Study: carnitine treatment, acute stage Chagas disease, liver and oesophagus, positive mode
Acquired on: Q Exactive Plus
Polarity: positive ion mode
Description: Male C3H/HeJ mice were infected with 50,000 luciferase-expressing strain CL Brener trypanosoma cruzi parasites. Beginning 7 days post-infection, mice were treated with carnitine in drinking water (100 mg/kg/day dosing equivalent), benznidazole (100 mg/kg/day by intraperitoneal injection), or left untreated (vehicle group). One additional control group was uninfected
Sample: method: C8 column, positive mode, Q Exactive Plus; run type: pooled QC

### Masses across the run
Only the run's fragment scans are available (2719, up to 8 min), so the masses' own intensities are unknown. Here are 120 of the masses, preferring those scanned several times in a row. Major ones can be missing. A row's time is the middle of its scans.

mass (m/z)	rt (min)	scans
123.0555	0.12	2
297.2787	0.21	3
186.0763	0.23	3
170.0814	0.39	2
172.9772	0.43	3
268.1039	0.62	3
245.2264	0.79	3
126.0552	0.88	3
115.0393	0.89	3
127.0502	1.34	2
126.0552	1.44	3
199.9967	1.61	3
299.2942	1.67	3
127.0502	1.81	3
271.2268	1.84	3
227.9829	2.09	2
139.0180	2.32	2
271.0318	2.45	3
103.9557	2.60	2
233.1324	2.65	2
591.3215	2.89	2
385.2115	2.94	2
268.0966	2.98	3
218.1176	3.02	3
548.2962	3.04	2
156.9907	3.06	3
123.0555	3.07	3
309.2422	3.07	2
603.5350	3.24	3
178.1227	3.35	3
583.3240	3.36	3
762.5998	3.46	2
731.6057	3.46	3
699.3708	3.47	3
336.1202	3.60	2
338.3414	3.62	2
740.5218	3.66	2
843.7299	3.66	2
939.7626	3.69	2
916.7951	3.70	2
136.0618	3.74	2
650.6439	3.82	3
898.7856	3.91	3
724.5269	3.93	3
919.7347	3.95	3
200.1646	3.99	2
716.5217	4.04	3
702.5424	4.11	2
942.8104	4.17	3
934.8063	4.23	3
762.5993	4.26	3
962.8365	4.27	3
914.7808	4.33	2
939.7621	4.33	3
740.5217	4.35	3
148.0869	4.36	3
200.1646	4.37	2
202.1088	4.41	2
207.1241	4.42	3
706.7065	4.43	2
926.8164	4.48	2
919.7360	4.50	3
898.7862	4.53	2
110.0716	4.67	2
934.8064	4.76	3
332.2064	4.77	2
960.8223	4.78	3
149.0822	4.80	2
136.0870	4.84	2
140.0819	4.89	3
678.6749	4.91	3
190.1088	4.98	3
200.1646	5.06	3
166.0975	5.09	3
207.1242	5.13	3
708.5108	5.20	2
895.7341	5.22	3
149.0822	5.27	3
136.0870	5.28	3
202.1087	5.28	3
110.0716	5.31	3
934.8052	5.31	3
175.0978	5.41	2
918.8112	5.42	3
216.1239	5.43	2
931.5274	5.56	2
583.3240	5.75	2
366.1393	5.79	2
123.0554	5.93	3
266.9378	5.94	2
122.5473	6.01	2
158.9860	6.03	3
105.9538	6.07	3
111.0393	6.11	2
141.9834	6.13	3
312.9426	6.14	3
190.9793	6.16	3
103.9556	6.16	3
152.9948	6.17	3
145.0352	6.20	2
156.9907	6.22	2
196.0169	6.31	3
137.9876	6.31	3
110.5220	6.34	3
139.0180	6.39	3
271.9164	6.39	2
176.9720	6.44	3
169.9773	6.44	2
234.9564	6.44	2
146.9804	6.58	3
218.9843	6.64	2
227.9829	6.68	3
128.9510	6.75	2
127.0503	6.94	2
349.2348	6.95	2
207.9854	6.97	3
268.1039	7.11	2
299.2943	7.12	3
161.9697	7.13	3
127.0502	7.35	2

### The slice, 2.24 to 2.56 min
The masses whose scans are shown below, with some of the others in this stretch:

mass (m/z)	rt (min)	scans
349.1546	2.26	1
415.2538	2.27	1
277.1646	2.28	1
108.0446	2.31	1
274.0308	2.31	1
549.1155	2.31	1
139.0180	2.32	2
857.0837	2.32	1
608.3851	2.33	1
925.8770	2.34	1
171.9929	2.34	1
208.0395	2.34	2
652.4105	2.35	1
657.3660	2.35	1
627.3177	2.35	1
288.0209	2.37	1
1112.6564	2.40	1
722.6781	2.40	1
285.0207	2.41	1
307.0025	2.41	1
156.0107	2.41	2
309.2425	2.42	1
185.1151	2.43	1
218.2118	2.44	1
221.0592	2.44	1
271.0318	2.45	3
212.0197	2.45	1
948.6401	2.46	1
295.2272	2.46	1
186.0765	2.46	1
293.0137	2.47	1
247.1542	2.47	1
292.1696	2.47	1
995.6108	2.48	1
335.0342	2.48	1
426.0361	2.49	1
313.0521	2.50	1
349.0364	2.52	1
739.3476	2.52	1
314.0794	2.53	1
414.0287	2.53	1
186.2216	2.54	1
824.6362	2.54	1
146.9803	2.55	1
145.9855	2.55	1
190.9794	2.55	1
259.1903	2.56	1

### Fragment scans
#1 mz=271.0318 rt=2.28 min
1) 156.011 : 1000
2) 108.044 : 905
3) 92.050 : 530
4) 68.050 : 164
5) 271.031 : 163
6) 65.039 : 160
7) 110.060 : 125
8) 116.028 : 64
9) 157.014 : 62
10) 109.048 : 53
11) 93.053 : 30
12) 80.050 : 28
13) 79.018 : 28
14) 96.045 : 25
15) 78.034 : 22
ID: [M+H]+, C9H10N4O2S2, Cc1nnc(NS(=O)(=O)c2ccc(N)cc2)s1, sulfamethizole [level 2]. Belongs to Benzene and substituted derivatives.
Annotated peaks:
65.039 C5H5+
80.050 C5H6N+
92.050 C6H6N+ (piece *c1ccc(N)cc1)
108.044 C6H6NO+
110.060 C6H8NO+
116.028 C3H6N3S+
156.011 C6H6NO2S+ (piece *S(=O)(=O)c1ccc(N)cc1)
271.031 precursor

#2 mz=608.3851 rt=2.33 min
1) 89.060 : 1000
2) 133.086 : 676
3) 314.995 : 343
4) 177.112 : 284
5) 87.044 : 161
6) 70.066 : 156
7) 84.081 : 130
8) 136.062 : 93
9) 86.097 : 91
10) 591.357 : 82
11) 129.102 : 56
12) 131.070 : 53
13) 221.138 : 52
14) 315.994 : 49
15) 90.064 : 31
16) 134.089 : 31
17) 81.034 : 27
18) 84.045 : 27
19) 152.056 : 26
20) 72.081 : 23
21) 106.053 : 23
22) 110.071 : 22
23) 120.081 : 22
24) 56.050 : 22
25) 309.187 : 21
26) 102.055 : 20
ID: Best structure, with high confidence: HO-PEG13-OH, OCCOCCOCCOCCOCCOCCOCCOCCOCCOCCOCCOCCOCCO (C26H54O14, [M+NH4]+). Confidence 0.92. Class: Organooxygen compounds.
Chance of each structure for C26H54O14 [M+NH4]+:
92% HO-PEG13-OH, OCCOCCOCCOCCOCCOCCOCCOCCOCCOCCOCCOCCOCCO
8% other
Annotated peaks:
87.044 C4H7O2+
89.060 C4H9O2+ (piece *CCOCCO)
131.070 C6H11O3+
133.086 C6H13O3+ (piece *CCOCCOCCO)
177.112 C8H17O4+ (piece *CCOCCOCCOCCO)

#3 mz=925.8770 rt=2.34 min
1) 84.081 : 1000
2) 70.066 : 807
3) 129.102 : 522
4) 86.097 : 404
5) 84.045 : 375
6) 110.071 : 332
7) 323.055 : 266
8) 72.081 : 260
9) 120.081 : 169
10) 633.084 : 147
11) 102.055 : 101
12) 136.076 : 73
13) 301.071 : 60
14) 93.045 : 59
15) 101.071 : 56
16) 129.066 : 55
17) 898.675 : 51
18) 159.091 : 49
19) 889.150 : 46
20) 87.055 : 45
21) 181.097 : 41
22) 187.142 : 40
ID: Small ions: 136.076 C8H10NO+, 129.066 C5H9N2O2+, 120.081 C8H10N+, 110.071 C5H8N3+, 102.055 C4H8NO2+, 101.071 C4H9N2O+, 93.045 C5H5N2+, 86.097 C5H12N+, 84.081 C5H10N+, 84.045 C4H6NO+, 72.081 C4H10N+, 70.066 C4H8N+. No formula scored well. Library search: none.

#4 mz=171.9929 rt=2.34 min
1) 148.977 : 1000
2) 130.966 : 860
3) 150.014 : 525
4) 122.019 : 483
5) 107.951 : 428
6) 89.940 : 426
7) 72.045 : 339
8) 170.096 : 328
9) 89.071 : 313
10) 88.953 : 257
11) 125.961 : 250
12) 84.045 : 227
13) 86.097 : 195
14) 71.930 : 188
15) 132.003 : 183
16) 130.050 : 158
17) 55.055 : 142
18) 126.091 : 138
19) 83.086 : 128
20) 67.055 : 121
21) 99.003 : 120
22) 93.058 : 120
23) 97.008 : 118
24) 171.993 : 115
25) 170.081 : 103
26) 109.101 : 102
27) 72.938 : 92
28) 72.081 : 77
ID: Reads as inorganic or metal-containing ion. Confidence 0.80.

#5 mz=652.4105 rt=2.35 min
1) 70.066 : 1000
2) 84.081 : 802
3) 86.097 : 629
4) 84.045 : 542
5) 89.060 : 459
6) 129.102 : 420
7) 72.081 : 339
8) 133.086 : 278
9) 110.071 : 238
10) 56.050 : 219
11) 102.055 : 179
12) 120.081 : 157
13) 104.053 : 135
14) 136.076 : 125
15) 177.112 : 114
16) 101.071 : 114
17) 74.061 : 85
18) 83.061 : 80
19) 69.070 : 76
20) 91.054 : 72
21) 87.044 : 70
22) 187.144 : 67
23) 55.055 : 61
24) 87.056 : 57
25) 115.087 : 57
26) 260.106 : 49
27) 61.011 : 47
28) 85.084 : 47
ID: Ion formula probably C28H62NO15+. This spectrum alone may not be enough to confirm it. Confidence 0.70.
Annotated peaks:
55.055 C4H7+
69.070 C5H9+
87.044 C4H7O2+
89.060 C4H9O2+
91.054 C7H7+
133.086 C6H13O3+
177.112 C8H17O4+

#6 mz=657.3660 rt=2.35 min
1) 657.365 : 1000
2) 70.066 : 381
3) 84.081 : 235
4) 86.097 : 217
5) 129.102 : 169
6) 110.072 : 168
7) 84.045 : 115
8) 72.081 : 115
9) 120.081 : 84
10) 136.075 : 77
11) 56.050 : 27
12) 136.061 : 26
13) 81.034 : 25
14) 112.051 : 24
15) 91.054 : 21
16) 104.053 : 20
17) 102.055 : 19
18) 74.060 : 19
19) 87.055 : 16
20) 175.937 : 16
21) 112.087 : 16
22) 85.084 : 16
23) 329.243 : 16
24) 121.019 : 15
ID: Small ions: 129.102 C6H13N2O+, 120.081 C8H10N+, 112.051 C4H6N3O+, 110.072 C5H8N3+, 102.055 C4H8NO2+, 91.054 C7H7+, 86.097 C5H12N+, 84.081 C5H10N+, 84.045 C4H6NO+, 81.034 C5H5O+, 72.081 C4H10N+, 70.066 C4H8N+. No formula scored well. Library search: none.

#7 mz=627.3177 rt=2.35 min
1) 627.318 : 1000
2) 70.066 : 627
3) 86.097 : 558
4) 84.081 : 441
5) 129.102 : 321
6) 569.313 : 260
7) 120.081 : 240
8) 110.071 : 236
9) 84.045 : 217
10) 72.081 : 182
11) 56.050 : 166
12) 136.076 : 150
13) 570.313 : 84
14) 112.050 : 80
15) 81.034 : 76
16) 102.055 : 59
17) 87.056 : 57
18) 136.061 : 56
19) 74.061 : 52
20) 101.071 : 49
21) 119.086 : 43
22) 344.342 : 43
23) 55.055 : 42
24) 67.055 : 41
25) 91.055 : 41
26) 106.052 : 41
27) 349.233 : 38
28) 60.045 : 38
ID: Small ions: 136.076 C8H10NO+, 129.102 C6H13N2O+, 120.081 C8H10N+, 119.086 C9H11+, 110.071 C5H8N3+, 102.055 C4H8NO2+, 101.071 C4H9N2O+, 87.056 C3H7N2O+, 86.097 C5H12N+, 84.081 C5H10N+, 84.045 C4H6NO+, 81.034 C5H5O+, 74.061 C3H8NO+, 72.081 C4H10N+, 70.066 C4H8N+, 60.045 C2H6NO+. Ranked ion formulas (unconfirmed): C36H43N4O6+, score 0.10. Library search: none.

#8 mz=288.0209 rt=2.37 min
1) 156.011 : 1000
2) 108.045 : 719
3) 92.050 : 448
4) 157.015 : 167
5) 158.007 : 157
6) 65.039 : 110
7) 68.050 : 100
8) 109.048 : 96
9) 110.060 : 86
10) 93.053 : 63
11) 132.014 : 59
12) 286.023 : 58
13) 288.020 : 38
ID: Ion C10H11ClN3O3S+, likely [M+H]+ of C10H10ClN3O3S; structure open. Confidence 0.94.
Chance of each structure for C10H10ClN3O3S [M+H]+:
59% Cc1onc(NS(=O)(=O)c2ccc(N)cc2)c1Cl
41% other
Annotated peaks:
65.039 C5H5+
68.050 C4H6N+
92.050 C6H6N+
108.045 C6H6NO+
110.060 C6H8NO+
156.011 C6H6NO2S+
288.020 precursor

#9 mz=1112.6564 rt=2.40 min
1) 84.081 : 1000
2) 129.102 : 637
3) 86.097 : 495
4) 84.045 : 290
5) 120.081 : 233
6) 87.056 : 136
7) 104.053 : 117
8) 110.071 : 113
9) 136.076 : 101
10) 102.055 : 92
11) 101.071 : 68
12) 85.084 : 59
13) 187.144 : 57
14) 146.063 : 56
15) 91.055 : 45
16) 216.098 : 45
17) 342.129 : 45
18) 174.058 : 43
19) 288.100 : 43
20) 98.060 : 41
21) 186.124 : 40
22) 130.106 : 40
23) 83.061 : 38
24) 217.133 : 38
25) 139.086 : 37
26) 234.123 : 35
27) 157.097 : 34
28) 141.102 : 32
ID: Small ions: 136.076 C8H10NO+, 129.102 C6H13N2O+, 120.081 C8H10N+, 110.071 C5H8N3+, 102.055 C4H8NO2+, 101.071 C4H9N2O+, 87.056 C3H7N2O+, 86.097 C5H12N+, 84.081 C5H10N+, 84.045 C4H6NO+. No formula scored well. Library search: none.

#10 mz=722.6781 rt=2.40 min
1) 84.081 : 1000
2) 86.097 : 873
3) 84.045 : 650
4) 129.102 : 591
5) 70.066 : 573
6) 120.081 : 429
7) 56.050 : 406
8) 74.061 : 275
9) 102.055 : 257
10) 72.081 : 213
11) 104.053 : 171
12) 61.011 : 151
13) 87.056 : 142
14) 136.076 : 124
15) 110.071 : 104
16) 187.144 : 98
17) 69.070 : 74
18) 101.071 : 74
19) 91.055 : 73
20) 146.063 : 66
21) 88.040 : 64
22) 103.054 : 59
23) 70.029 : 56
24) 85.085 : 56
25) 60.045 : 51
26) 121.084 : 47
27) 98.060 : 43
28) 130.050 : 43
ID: Small ions: 136.076 C8H10NO+, 129.102 C6H13N2O+, 120.081 C8H10N+, 110.071 C5H8N3+, 103.054 C8H7+, 102.055 C4H8NO2+, 101.071 C4H9N2O+, 91.055 C7H7+, 88.040 C3H6NO2+, 87.056 C3H7N2O+, 86.097 C5H12N+, 84.081 C5H10N+, 84.045 C4H6NO+, 74.061 C3H8NO+, 72.081 C4H10N+, 70.066 C4H8N+, 70.029 C3H4NO+, 69.070 C5H9+. Ranked ion formulas (unconfirmed): C44H88N3O4+, score 0.13. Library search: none.

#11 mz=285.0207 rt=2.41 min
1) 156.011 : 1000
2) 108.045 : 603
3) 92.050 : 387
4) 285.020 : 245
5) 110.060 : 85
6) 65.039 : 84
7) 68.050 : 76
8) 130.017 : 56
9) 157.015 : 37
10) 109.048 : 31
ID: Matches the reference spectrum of Sulfachloropyridazine. Formula C10H9ClN4O2S, ion [M+H]+, structure Nc1ccc(S(=O)(=O)Nc2ccc(Cl)nn2)cc1.
Annotated peaks:
65.039 C5H5+
68.050 C4H6N+
92.050 C6H6N+ (piece *c1ccc(N)cc1)
108.045 C6H6NO+
110.060 C6H8NO+
130.017 C4H5ClN3+ (piece *Nc1ccc(Cl)nn1)
156.011 C6H6NO2S+ (piece *S(=O)(=O)c1ccc(N)cc1)
285.020 precursor

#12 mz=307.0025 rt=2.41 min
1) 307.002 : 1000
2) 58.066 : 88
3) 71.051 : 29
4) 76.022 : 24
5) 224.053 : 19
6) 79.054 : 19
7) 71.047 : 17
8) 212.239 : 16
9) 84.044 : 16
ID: Comes out with scan 11, and together they fit one molecule, C10H9ClN4O2S, as [M+H]+ there and [M+Na]+ here. That would make the ion C10H9ClN4NaO2S+.

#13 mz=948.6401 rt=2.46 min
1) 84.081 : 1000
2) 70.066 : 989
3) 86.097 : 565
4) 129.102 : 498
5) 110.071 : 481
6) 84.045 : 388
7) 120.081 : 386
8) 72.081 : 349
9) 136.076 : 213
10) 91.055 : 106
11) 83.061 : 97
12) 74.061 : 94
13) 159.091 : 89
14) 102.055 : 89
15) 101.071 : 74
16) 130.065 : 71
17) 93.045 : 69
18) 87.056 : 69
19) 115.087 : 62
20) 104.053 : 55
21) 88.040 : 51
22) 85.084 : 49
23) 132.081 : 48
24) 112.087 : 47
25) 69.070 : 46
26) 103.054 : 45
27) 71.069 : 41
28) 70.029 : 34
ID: Small ions: 136.076 C8H10NO+, 130.065 C9H8N+, 129.102 C6H13N2O+, 120.081 C8H10N+, 115.087 C5H11N2O+, 110.071 C5H8N3+, 102.055 C4H8NO2+, 101.071 C4H9N2O+, 93.045 C5H5N2+, 91.055 C7H7+, 88.040 C3H6NO2+, 87.056 C3H7N2O+, 86.097 C5H12N+, 84.081 C5H10N+, 84.045 C4H6NO+, 83.061 C4H7N2+, 74.061 C3H8NO+, 72.081 C4H10N+, 70.066 C4H8N+. No formula scored well. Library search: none.

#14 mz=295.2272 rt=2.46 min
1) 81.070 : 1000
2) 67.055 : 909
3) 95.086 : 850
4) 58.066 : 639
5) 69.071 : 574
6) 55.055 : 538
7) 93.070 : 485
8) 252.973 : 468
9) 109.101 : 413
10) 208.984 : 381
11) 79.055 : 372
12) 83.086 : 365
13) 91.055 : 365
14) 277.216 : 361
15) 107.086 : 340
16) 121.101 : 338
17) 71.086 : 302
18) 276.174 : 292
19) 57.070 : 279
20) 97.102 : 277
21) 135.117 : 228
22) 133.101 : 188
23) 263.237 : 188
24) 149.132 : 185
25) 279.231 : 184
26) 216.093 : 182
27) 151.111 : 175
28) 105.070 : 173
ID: Small ions: 149.132 C11H17+, 135.117 C10H15+, 133.101 C10H13+, 121.101 C9H13+, 109.101 C8H13+, 107.086 C8H11+, 105.070 C8H9+, 97.102 C7H13+, 95.086 C7H11+, 93.070 C7H9+, 91.055 C7H7+, 83.086 C6H11+, 81.070 C6H9+, 79.055 C6H7+, 71.086 C5H11+, 67.055 C5H7+. No formula scored well. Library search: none.

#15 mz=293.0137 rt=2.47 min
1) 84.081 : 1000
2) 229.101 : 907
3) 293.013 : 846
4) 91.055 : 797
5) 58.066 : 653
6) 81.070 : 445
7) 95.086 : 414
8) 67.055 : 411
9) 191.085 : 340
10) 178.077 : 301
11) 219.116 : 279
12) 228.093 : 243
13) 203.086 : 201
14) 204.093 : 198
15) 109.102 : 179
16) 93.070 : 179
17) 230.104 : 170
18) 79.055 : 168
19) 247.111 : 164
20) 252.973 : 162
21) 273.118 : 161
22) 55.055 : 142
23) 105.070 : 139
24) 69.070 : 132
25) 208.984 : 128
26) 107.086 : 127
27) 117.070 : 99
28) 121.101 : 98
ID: Comes out with scan 1, and together they fit one molecule, C9H10N4O2S2, as [M+H]+ there and [M+Na]+ here. That would make the ion C9H10N4NaO2S2+.

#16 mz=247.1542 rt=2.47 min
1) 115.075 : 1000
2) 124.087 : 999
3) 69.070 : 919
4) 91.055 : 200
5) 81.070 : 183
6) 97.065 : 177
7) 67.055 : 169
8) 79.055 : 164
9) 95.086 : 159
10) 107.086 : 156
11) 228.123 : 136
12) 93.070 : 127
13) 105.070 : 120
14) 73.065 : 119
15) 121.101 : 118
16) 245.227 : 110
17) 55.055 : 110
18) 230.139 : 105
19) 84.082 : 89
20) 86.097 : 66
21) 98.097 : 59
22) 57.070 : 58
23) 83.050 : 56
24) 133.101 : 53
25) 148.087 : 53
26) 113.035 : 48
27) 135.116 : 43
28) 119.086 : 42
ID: Ion formula probably C12H23O5+. This ion alone may not settle the call. Confidence 0.76.
Annotated peaks:
55.055 C4H7+
57.070 C4H9+
67.055 C5H7+
69.070 C5H9+
73.065 C4H9O+
79.055 C6H7+
81.070 C6H9+
83.050 C5H7O+
91.055 C7H7+
93.070 C7H9+
95.086 C7H11+
97.065 C6H9O+
105.070 C8H9+
107.086 C8H11+
115.075 C6H11O2+
119.086 C9H11+
121.101 C9H13+
133.101 C10H13+

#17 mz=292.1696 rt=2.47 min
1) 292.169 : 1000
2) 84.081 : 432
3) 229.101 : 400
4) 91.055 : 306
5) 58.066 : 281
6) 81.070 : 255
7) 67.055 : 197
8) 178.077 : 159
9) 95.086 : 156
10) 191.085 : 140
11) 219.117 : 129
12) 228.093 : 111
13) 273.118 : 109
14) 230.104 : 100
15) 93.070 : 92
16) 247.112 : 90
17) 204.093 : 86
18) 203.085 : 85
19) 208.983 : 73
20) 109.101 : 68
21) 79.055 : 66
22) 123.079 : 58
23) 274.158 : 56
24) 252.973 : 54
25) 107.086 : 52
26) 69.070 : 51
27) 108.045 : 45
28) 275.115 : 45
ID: Ion C20H22NO+, likely [M+H]+ of C20H21NO; structure open. Confidence 0.91.
Chance of each structure for C20H21NO [M+H]+:
36% CN(C)CCC=C1c2ccccc2C2OC2c2ccccc21
7% CN(C)CCC=C1c2ccccc2CC(=O)c2ccccc21 (in silico)
57% other
Annotated peaks:
58.066 C3H8N+
67.055 C5H7+
69.070 C5H9+
79.055 C6H7+
81.070 C6H9+
84.081 C5H10N+
91.055 C7H7+
93.070 C7H9+
95.086 C7H11+
107.086 C8H11+
108.045 C6H6NO+
109.101 C8H13+
178.077 C14H10+•
191.085 C15H11+
203.085 C16H11+ (C4H11NO lost)
204.093 C16H12+•
219.117 C17H15+ (C3H7NO lost)
228.093 C18H12+•
247.112 C18H15O+ (C2H7N lost)
292.169 precursor

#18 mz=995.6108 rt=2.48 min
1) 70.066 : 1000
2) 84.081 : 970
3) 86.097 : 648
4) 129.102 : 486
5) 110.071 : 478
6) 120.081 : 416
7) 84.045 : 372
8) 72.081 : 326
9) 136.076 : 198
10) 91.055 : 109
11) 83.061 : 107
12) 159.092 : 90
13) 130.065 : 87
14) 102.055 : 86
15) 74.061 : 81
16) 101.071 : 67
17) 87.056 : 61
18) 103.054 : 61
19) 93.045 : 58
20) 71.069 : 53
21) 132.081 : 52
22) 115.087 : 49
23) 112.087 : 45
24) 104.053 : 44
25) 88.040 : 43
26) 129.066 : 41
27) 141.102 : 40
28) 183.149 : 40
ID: Small ions: 159.092 C10H11N2+, 136.076 C8H10NO+, 132.081 C9H10N+, 130.065 C9H8N+, 129.102 C6H13N2O+, 120.081 C8H10N+, 110.071 C5H8N3+, 103.054 C8H7+, 102.055 C4H8NO2+, 101.071 C4H9N2O+, 93.045 C5H5N2+, 91.055 C7H7+, 87.056 C3H7N2O+, 86.097 C5H12N+, 84.081 C5H10N+, 84.045 C4H6NO+, 83.061 C4H7N2+, 74.061 C3H8NO+, 72.081 C4H10N+, 70.066 C4H8N+. No formula scored well. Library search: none.

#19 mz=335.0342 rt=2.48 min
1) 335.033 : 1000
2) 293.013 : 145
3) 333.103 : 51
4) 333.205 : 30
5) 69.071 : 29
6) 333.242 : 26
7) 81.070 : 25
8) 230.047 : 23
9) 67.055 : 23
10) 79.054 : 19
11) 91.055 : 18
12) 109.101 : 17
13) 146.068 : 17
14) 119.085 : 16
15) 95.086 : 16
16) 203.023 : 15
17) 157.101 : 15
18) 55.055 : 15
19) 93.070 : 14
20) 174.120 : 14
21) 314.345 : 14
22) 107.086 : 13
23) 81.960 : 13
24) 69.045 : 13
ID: Tentatively Sulfaclomide, Cc1nc(C)c(Cl)c(NS(=O)(=O)c2ccc(N)cc2)n1 or a related isomer (C12H13ClN4O2S, [M+Na]+). This ion alone may not settle the call. Confidence 0.69.
Annotated peaks:
55.055 C4H7+
67.055 C5H7+
69.045 C3H5N2+
69.071 C5H9+
79.054 C6H7+
81.070 C6H9+
91.055 C7H7+
93.070 C7H9+
95.086 C7H11+
107.086 C8H11+
109.101 C8H13+
119.085 C9H11+
230.047 C10H10ClN3Na+
293.013 C11H11ClN2NaO2S+ (CH2N2 lost)
335.033 precursor

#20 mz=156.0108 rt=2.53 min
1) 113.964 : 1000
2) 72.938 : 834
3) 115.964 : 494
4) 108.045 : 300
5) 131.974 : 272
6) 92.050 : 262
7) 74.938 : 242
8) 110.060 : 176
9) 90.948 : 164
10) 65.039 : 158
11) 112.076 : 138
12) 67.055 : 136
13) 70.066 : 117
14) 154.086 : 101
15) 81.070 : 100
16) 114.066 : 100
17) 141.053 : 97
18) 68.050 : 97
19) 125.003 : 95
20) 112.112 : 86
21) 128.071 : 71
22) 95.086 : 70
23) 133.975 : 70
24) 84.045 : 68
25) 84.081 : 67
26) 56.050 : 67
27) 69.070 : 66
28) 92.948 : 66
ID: Ion C6H6NO2S+, likely [M+H]+ of C6H5NO2S; structure open.

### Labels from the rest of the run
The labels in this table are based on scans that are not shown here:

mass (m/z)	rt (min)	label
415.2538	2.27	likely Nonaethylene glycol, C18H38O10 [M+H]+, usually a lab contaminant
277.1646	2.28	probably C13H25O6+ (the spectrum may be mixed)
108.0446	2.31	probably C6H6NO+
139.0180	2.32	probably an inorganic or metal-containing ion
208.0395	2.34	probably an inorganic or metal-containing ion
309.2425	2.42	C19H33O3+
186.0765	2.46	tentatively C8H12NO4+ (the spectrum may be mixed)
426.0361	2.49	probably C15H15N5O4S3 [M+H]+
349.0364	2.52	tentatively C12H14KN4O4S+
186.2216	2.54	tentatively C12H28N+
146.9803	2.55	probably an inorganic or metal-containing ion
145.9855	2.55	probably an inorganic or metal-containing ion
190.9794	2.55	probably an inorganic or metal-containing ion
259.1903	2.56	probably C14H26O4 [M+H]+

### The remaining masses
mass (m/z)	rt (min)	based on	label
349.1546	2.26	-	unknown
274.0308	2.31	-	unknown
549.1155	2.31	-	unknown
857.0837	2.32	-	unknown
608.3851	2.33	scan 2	HO-PEG13-OH, C26H54O14 [M+NH4]+, usually a lab contaminant
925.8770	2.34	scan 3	unknown
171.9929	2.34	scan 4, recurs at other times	probably an inorganic or metal-containing ion (perhaps background, or a peak's tail)
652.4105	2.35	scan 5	tentatively C28H62NO15+
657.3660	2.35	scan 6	unknown
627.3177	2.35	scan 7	unknown
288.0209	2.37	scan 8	probably C10H10ClN3O3S [M+H]+
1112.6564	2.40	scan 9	unknown
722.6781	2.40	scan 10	unknown
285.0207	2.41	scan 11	putatively Sulfachloropyridazine, C10H9ClN4O2S [M+H]+, often an added standard
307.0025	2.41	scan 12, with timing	probably [M+Na]+ of the molecule that gives 285.0207 (putatively Sulfachloropyridazine), often an added standard
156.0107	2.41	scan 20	probably C6H5NO2S [M+H]+
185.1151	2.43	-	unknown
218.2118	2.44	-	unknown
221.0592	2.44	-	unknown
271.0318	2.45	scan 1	putatively sulfamethizole, C9H10N4O2S2 [M+H]+, often an added standard
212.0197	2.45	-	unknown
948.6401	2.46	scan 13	unknown
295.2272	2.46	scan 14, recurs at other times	unknown (perhaps background, or a peak's tail)
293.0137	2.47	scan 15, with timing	probably [M+Na]+ of the molecule that gives 271.0318 (putatively sulfamethizole), often an added standard
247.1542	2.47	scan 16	tentatively C12H23O5+
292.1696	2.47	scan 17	probably C20H21NO [M+H]+
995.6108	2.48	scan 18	unknown
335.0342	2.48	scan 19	tentatively Sulfaclomide or an isomer, C12H13ClN4O2S [M+Na]+
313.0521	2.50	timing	probably [M+H]+ of the molecule that gives 335.0342 (tentatively Sulfaclomide or an isomer)
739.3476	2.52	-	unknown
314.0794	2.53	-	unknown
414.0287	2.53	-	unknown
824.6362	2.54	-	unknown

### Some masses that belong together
- At 2.41 min, 2 masses probably come from one molecule, putatively Sulfachloropyridazine (C10H9ClN4O2S), often an added standard: 285.0207 [M+H]+ and 307.0025 [M+Na]+.
- At 2.45 min, 2 masses probably come from one molecule, putatively sulfamethizole (C9H10N4O2S2), often an added standard: 271.0318 [M+H]+ and 293.0137 [M+Na]+.
- At 2.48 min, 2 masses probably come from one molecule, tentatively Sulfaclomide or an isomer (C12H13ClN4O2S): 335.0342 [M+Na]+ and 313.0521 [M+H]+.